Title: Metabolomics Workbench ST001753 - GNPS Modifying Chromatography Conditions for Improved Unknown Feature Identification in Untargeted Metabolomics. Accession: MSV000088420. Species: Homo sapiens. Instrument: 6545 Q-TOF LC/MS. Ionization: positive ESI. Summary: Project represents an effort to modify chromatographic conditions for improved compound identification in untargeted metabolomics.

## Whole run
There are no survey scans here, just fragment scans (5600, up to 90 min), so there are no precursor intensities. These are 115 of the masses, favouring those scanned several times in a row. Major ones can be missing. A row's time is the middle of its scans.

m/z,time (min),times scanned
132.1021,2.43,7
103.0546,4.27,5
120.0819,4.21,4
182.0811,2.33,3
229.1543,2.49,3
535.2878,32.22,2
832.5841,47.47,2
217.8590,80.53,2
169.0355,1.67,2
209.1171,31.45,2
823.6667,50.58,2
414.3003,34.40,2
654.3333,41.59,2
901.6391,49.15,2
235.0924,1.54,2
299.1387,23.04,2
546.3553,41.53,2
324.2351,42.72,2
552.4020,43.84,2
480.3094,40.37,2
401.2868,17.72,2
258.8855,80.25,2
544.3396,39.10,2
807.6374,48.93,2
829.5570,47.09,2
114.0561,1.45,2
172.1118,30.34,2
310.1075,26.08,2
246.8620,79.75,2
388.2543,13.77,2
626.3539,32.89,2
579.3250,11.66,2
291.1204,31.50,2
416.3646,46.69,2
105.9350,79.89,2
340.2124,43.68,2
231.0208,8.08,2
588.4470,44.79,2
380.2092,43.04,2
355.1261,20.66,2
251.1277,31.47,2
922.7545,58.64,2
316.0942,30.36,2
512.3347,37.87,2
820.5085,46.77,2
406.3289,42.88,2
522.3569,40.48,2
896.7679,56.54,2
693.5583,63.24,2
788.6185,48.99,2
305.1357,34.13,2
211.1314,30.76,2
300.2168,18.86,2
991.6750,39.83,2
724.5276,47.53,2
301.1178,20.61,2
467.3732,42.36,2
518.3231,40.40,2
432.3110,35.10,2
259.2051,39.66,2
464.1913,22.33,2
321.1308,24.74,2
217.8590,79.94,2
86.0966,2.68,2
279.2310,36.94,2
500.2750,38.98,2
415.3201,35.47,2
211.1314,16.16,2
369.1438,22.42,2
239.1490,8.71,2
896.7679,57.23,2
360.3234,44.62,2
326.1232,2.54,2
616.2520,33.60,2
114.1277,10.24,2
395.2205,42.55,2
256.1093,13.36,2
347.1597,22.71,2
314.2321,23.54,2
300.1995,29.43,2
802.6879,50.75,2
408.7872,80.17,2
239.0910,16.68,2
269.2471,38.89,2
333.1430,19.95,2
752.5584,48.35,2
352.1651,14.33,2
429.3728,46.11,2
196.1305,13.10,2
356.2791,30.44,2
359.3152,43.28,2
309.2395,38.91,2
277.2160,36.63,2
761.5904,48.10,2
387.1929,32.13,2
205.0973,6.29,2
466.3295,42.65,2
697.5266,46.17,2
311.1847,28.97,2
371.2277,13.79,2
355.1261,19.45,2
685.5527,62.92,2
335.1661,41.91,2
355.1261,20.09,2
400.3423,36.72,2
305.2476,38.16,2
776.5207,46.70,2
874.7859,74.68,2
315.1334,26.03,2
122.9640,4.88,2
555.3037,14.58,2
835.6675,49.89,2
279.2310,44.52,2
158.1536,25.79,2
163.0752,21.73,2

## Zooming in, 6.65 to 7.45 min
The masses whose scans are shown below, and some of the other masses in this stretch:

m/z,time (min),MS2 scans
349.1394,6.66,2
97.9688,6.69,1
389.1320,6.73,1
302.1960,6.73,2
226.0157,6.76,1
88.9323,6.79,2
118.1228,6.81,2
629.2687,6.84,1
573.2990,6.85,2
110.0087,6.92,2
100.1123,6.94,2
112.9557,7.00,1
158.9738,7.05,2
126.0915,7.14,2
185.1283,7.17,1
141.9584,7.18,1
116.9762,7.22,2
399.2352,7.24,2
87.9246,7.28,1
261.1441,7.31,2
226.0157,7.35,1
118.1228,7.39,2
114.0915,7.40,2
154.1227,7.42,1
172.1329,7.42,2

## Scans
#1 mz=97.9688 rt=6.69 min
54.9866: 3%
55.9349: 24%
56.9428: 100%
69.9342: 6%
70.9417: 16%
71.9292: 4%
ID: Likely inorganic or metal-containing ion. (p = 0.80)

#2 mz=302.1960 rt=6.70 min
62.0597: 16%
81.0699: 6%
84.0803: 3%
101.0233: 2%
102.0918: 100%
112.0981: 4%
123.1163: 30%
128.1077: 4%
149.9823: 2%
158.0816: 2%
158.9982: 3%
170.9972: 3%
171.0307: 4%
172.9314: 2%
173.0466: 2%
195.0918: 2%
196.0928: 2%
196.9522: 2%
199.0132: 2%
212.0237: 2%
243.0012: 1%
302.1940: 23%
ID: Likely formula C15H27NO5 ([M+H]+, ion C15H28NO5+). (p = 0.95).
Structure candidates for C15H27NO5 [M+H]+, most likely first:
  0.51 CC1(C)CC(OC(=O)CCC(=O)O)CC(C)(C)N1CCO
  0.49 none of these
Assigned peaks:
  62.0597 C2H8NO+
  81.0699 C6H9+
  102.0918 C5H12NO+
  123.1163 C9H15+ (C6H13NO5 lost)
  128.1077 C7H14NO+ (C8H14O4 lost)
  302.1940 C15H28NO5+ (precursor)

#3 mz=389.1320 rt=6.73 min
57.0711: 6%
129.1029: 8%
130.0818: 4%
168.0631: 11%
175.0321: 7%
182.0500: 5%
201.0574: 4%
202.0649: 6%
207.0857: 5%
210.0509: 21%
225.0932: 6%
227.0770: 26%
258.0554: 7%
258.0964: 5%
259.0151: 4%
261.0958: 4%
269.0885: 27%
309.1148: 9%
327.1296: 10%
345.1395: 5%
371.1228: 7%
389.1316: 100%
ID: Likely formula C17H22N2O7 ([M+Na]+, ion C17H22N2NaO7+). This scan alone may not settle the call. (p = 0.75).
Structure candidates for C17H22N2O7 [M+Na]+, most likely first:
  0.09 O=CC(NC(Cc1c[nH]c2ccccc12)C(=O)O)C(O)C(O)C(O)CO (in silico)
  0.07 O=C(O)C(CC1=C2C=CC=CC2N=C1)NCC1(O)OCC(O)C(O)C1O
  0.84 none of these
Assigned peaks:
  57.0711 C4H9+
  129.1029 C6H13N2O+
  168.0631 C6H11NNaO3+
  175.0321 C3H8N2NaO5+
  202.0649 C15H8N+
  207.0857 C8H15O6+ (C9H7N2NaO lost)
  210.0509 C11H9NNaO2+ (C6H13NO5 lost)
  269.0885 C13H14N2NaO3+ (C4H8O4 lost)
  327.1296 C16H20N2NaO4+ (CH2O3 lost)
  345.1395 C16H22N2NaO5+ (CO2 lost)
  371.1228 C17H20N2NaO6+ (H2O lost)
  389.1316 C17H22N2NaO7+ (precursor)

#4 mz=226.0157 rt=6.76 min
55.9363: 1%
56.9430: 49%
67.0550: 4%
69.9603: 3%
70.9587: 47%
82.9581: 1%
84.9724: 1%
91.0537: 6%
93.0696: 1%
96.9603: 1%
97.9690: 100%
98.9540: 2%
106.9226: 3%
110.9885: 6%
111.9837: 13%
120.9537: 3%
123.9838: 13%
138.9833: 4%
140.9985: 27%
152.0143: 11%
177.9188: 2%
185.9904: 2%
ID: Likely inorganic or metal-containing ion. (p = 0.80)

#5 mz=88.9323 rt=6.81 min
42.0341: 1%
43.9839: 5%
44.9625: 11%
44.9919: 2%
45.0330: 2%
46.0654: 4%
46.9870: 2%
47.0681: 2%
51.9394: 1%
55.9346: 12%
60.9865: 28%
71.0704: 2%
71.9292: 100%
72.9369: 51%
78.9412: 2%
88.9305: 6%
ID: Likely inorganic or metal-containing ion. (p = 0.80)

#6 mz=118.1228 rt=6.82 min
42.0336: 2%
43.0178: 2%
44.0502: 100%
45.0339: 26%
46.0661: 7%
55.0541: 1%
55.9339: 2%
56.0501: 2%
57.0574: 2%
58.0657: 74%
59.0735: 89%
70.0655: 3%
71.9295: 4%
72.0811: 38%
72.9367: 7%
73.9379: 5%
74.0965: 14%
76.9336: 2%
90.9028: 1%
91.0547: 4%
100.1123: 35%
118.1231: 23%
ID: [M+H]+ of C6H15NO, probably N,N-Diethylethanolamine, CCN(CC)CCO. (p = 0.80).
Structure candidates for C6H15NO [M+H]+, most likely first:
  0.80 N,N-Diethylethanolamine, CCN(CC)CCO
  0.20 none of these
Assigned peaks:
  44.0502 C2H6N+ (C4H10O lost)
  45.0339 C2H5O+ (C4H11N lost)
  46.0661 C2H8N+ (C4H8O lost)
  58.0657 C3H8N+ (C3H8O lost)
  72.0811 C4H10N+ (C2H6O lost)
  74.0965 C4H12N+ (C2H4O lost)
  100.1123 C6H14N+ (H2O lost)
  118.1231 C6H16NO+ (precursor)

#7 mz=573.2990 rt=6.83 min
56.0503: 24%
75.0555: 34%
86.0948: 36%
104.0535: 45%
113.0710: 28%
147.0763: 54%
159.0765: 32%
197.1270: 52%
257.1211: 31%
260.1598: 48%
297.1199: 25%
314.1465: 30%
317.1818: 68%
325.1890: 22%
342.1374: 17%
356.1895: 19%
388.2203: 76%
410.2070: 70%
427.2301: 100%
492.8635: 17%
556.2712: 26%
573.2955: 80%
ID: Likely formula C23H40N8O9 ([M+H]+, ion C23H41N8O9+). (p = 0.88). Class: Polypeptides. This scan alone may not settle the call.
Assigned peaks:
  56.0503 C3H6N+
  75.0555 C2H7N2O+
  113.0710 C5H9N2O+
  147.0763 C5H11N2O3+
  159.0765 C6H11N2O3+
  342.1374 C8H20N7O8+
  556.2712 C23H38N7O9+ (NH3 lost)
  573.2955 C23H41N8O9+ (precursor)

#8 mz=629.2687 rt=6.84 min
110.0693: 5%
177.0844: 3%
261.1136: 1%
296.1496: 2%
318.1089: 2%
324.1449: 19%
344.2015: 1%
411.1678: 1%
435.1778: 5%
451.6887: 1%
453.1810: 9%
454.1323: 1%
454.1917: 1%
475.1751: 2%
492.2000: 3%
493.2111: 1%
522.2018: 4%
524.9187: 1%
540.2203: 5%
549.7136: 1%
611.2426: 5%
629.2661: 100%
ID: Likely formula C28H36N8O9 ([M+H]+, ion C28H37N8O9+). (p = 0.87). Class: Polypeptides. This scan alone may not settle the call.
Structure candidates for C28H36N8O9 [M+H]+, most likely first:
  0.18 CC(NC(=O)C(CO)NC(=O)C(CCC(=O)O)NC(=O)C(Cc1c[nH]c2ccccc12)NC(=O)C(N)Cc1cnc[nH]1)C(=O)O (in silico)
  0.82 none of these
Assigned peaks:
  453.1810 C17H25N8O7+ (C11H12O2 lost)
  454.1917 C19H28N5O8+ (C9H9N3O lost)
  522.2018 C26H28N5O7+ (C2H9N3O2 lost)
  540.2203 C25H30N7O7+ (C3H7NO2 lost)
  629.2661 C28H37N8O9+ (precursor)

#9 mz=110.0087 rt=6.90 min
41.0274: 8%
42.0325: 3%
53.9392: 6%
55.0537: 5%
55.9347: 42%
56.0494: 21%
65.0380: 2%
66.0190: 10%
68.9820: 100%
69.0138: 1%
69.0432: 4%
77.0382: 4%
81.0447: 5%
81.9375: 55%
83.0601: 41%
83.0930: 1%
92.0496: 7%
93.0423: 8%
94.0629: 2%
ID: Likely inorganic or metal-containing ion. (p = 0.80)

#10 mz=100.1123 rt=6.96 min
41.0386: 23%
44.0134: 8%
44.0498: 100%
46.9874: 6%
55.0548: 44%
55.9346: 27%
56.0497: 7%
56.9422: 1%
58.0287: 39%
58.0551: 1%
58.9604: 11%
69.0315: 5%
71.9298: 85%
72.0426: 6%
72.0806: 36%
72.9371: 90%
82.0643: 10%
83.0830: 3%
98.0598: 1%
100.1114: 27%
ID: Likely formula C6H13N ([M+H]+, ion C6H14N+).

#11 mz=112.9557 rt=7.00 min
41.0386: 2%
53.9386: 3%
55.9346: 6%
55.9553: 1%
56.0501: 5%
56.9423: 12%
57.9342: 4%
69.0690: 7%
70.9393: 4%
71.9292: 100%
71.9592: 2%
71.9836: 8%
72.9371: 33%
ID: Likely inorganic or metal-containing ion. (p = 0.80)

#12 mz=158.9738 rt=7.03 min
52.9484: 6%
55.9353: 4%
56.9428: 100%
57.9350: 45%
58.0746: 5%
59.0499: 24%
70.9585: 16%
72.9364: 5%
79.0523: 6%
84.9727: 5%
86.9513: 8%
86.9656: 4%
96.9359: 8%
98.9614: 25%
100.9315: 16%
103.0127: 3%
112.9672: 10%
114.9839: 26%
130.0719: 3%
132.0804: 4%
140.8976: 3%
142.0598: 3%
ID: Likely inorganic or metal-containing ion. (p = 0.80)

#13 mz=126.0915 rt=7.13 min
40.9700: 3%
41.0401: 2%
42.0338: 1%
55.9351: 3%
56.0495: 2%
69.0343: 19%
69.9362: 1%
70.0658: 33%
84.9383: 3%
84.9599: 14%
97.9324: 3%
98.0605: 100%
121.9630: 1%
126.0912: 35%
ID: Composition C7H12NO+; not identified further. (p = 1.00).
Structure candidates, most likely first:
  0.28 1-(3-hydroxypropyl)pyrrolidin-2-one, O=C1CCCN1CCCO as [M+H-H2O]+
  0.03 1-prop-2-enylpyrrolidin-2-one, C=CCN1CCCC1=O as [M+H]+
  0.69 none of these
Assigned peaks:
  69.0343 C4H5O+ (C3H7N lost)
  70.0658 C4H8N+ (C3H4O lost)
  98.0605 C5H8NO+ (C2H4 lost)
  126.0912 C7H12NO+ (precursor)

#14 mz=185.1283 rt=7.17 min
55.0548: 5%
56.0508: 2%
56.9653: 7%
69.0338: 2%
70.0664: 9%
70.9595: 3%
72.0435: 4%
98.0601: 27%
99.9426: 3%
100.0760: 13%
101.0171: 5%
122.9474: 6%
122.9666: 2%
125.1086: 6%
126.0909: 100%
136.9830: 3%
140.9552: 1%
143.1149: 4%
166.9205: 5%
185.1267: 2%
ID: [M+H]+ of C9H16N2O2, probably N-[3-(2-oxopyrrolidin-1-yl)propyl]acetamide, CC(=O)NCCCN1CCCC1=O. (p = 0.76). Class: Pyrrolidines.
Structure candidates for C9H16N2O2 [M+H]+, most likely first:
  0.76 N-[3-(2-oxopyrrolidin-1-yl)propyl]acetamide, CC(=O)NCCCN1CCCC1=O
  0.24 none of these
Assigned peaks:
  55.0548 C4H7+ (C5H10N2O2 lost)
  70.0664 C4H8N+ pyrrolinium (proline/pyrrolidine immonium)
  72.0435 C3H6NO+ (C6H11NO lost)
  98.0601 C5H8NO+ (C4H9NO lost)
  100.0760 C5H10NO+ (C4H7NO lost)
  126.0909 C7H12NO+ (C2H5NO lost)
  185.1267 C9H17N2O2+ (precursor)

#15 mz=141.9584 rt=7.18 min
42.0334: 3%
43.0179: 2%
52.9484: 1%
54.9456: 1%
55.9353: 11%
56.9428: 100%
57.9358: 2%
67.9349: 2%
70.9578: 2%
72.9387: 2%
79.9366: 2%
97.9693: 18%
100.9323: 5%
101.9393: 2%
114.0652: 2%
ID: Likely inorganic or metal-containing ion. (p = 0.80)

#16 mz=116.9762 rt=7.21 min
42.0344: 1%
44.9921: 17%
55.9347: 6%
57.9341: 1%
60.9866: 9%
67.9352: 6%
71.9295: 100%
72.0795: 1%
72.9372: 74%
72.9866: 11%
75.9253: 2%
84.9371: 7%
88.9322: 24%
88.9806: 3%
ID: Likely inorganic or metal-containing ion. (p = 0.80)

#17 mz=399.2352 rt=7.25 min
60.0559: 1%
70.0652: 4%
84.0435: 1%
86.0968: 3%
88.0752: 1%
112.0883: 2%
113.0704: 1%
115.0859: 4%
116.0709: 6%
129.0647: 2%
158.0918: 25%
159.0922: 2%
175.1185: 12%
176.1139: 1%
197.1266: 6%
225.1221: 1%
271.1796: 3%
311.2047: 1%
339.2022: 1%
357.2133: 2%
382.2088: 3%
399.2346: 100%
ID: Likely formula C17H30N6O5 ([M+H]+, ion C17H31N6O5+). (p = 0.99). Class: Polypeptides.
Structure candidates for C17H30N6O5 [M+H]+, most likely first:
  0.45 CC(C)CC(NC(=O)C1CCC(=O)N1)C(=O)NC(CCCN=C(N)N)C(=O)O
  0.12 Pyroglutamylisoleucylarginine, CCC(C)C(NC(=O)C1CCC(=O)N1)C(=O)NC(CCCN=C(N)N)C(=O)O
  0.43 none of these
Assigned peaks:
  70.0652 C4H8N+
  84.0435 C4H6NO+
  86.0968 C5H12N+
  88.0752 C4H10NO+
  115.0859 C5H11N2O+
  116.0709 C5H10NO2+
  129.0647 C5H9N2O2+
  158.0918 C6H12N3O2+
  175.1185 C6H15N4O2+
  225.1221 C11H17N2O3+ (C6H14N4O2 lost)
  339.2022 C16H27N4O4+ (CH4N2O lost)
  357.2133 C16H29N4O5+ (CH2N2 lost)
  382.2088 C17H28N5O5+ (NH3 lost)
  399.2346 C17H31N6O5+ (precursor)

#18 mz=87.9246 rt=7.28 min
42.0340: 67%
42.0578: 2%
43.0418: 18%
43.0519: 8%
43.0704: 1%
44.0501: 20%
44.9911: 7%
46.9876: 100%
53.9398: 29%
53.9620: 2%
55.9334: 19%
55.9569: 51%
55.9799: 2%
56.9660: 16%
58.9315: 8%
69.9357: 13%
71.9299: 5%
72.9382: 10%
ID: Likely inorganic or metal-containing ion. (p = 0.80)

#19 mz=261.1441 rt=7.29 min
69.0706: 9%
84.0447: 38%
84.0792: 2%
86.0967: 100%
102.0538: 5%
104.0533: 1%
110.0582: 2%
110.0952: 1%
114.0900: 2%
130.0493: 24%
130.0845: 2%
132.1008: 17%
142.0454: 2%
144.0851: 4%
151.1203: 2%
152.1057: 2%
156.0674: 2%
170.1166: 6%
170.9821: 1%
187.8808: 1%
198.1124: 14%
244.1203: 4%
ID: [M+H]+ of C11H20N2O5; a weak lead is 2-[[(4S)-4-amino-4-carboxybutanoyl]amino]hexanoic acid, CCCCC(NC(=O)CCC(N)C(=O)O)C(=O)O or something close to it. (p = 0.51). Class: Carboxylic acids and derivatives.
Assigned peaks:
  69.0706 C5H9+ (C6H12N2O5 lost)
  84.0447 C4H6NO+ (C7H15NO4 lost)
  86.0967 C5H12N+ (C6H9NO5 lost)
  102.0538 C4H8NO2+ (C7H13NO3 lost)
  130.0493 C5H8NO3+ (C6H13NO2 lost)
  132.1008 C6H14NO2+ (C5H7NO3 lost)
  170.1166 C9H16NO2+ (C2H5NO3 lost)
  198.1124 C10H16NO3+ (CH5NO2 lost)

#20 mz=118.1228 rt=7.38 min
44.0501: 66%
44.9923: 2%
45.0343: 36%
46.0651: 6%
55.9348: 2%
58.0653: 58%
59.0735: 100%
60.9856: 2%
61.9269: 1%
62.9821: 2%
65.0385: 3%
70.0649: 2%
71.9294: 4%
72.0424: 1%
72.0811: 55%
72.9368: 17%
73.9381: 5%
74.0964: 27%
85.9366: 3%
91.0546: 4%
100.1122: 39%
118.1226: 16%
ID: [M+H]+ of C6H15NO, probably N,N-Diethylethanolamine, CCN(CC)CCO. (p = 0.79). Class: Organonitrogen compounds.
Structure candidates for C6H15NO [M+H]+, most likely first:
  0.79 N,N-Diethylethanolamine, CCN(CC)CCO
  0.21 none of these
Assigned peaks:
  44.0501 C2H6N+ (C4H10O lost)
  45.0343 C2H5O+ (C4H11N lost)
  46.0651 C2H8N+ (C4H8O lost)
  58.0653 C3H8N+ (C3H8O lost)
  72.0811 C4H10N+ (C2H6O lost)
  74.0964 C4H12N+ (C2H4O lost)
  100.1122 C6H14N+ (H2O lost)
  118.1226 C6H16NO+ (precursor)

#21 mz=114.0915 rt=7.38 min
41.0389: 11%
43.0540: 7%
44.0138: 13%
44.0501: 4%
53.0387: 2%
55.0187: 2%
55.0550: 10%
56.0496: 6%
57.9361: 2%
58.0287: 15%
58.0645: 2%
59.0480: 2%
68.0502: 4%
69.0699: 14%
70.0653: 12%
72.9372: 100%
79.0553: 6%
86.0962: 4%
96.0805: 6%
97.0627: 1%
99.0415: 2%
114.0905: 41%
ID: Likely formula C6H11NO ([M+H]+, ion C6H12NO+).

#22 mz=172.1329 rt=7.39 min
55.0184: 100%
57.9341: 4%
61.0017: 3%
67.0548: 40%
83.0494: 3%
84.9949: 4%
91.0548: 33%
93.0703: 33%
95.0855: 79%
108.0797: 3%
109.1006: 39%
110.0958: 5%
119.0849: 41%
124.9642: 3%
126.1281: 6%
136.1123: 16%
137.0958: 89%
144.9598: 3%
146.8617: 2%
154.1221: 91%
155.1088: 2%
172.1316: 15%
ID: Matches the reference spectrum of gabapentin. Formula C9H17NO2, ion [M+H]+, structure C1CCCCC1(CN)CC(=O)O.
Assigned peaks:
  55.0184 C3H3O+ (C6H15NO lost)
  67.0548 C5H7+ (C4H11NO2 lost)
  91.0548 C7H7+
  93.0703 C7H9+
  95.0855 C7H11+ (C2H7NO2 lost)
  109.1006 C8H13+ (CH5NO2 lost)
  110.0958 C7H12N+ (C2H6O2 lost)
  119.0849 C9H11+ (2 H2O + NH3 lost)
  126.1281 C8H16N+ (CH2O2 lost)
  136.1123 C9H14N+ (2 H2O lost)
  137.0958 C9H13O+ (H2O + NH3 lost)
  154.1221 C9H16NO+ (H2O lost)
  172.1316 C9H18NO2+ (precursor)

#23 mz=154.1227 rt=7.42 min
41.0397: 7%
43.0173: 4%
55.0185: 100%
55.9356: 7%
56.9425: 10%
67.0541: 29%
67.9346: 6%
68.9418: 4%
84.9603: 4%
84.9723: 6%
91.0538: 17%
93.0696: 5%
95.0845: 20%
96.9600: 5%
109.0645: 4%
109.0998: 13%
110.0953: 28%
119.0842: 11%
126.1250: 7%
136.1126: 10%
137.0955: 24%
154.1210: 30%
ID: Appears at about the same time as scan 22, and together they fit one molecule, C9H17NO2, as [M+H]+ there and [M+H-H2O]+ here. The ion is then C9H16NO+.
Assigned peaks:
  41.0397 C3H5+ (C6H11NO lost)
  43.0173 C2H3O+ (C7H13N lost)
  55.0185 C3H3O+ (C6H13N lost)
  67.0541 C5H7+ (C4H9NO lost)
  91.0538 C7H7+
  93.0696 C7H9+ (C2H7NO lost)
  95.0845 C7H11+ (C2H5NO lost)
  109.0645 C7H9O+ (C2H7N lost)
  109.0998 C8H13+ (CH3NO lost)
  110.0953 C7H12N+ (C2H4O lost)
  119.0842 C9H11+ (H2O + NH3 lost)
  136.1126 C9H14N+ (H2O lost)
  137.0955 C9H13O+ (NH3 lost)
  154.1210 C9H16NO+ (precursor)

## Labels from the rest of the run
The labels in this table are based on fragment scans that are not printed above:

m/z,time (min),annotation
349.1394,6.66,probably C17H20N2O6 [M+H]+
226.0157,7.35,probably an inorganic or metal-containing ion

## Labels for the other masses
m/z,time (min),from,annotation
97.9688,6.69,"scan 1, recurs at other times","probably an inorganic or metal-containing ion (perhaps background, or a peak's tail)"
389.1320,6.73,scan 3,probably C17H22N2O7 [M+Na]+
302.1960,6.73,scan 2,probably C15H27NO5 [M+H]+
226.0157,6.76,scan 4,probably an inorganic or metal-containing ion
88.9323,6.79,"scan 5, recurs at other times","probably an inorganic or metal-containing ion (perhaps background, or a peak's tail)"
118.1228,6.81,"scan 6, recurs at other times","likely N,N-Diethylethanolamine, C6H15NO [M+H]+, usually a lab contaminant (perhaps background, or a peak's tail)"
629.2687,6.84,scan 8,probably C28H36N8O9 [M+H]+
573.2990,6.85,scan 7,probably C23H40N8O9 [M+H]+
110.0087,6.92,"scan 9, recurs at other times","probably an inorganic or metal-containing ion (perhaps background, or a peak's tail)"
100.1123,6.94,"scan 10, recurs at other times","probably C6H13N [M+H]+ (perhaps background, or a peak's tail)"
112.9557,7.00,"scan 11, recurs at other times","probably an inorganic or metal-containing ion (perhaps background, or a peak's tail)"
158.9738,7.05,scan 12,probably an inorganic or metal-containing ion
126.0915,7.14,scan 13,C7H12NO+
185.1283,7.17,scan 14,"likely N-[3-(2-oxopyrrolidin-1-yl)propyl]acetamide, C9H16N2O2 [M+H]+"
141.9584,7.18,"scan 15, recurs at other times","probably an inorganic or metal-containing ion (perhaps background, or a peak's tail)"
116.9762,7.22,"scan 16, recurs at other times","probably an inorganic or metal-containing ion (perhaps background, or a peak's tail)"
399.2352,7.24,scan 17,probably C17H30N6O5 [M+H]+
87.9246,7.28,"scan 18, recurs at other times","probably an inorganic or metal-containing ion (perhaps background, or a peak's tail)"
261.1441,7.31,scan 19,"tentatively 2-[[(4S)-4-amino-4-carboxybutanoyl]amino]hexanoic acid or an isomer, C11H20N2O5 [M+H]+"
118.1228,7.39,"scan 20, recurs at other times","likely N,N-Diethylethanolamine, C6H15NO [M+H]+, usually a lab contaminant (perhaps background, or a peak's tail)"
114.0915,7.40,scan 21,probably C6H11NO [M+H]+
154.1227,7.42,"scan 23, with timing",probably [M+H-H2O]+ of the molecule that gives 172.1329 (putatively gabapentin)
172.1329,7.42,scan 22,"putatively gabapentin, C9H17NO2 [M+H]+"

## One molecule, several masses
- At 7.42 min, 2 masses probably come from one molecule, putatively gabapentin (C9H17NO2): 172.1329 [M+H]+ and 154.1227 [M+H-H2O]+.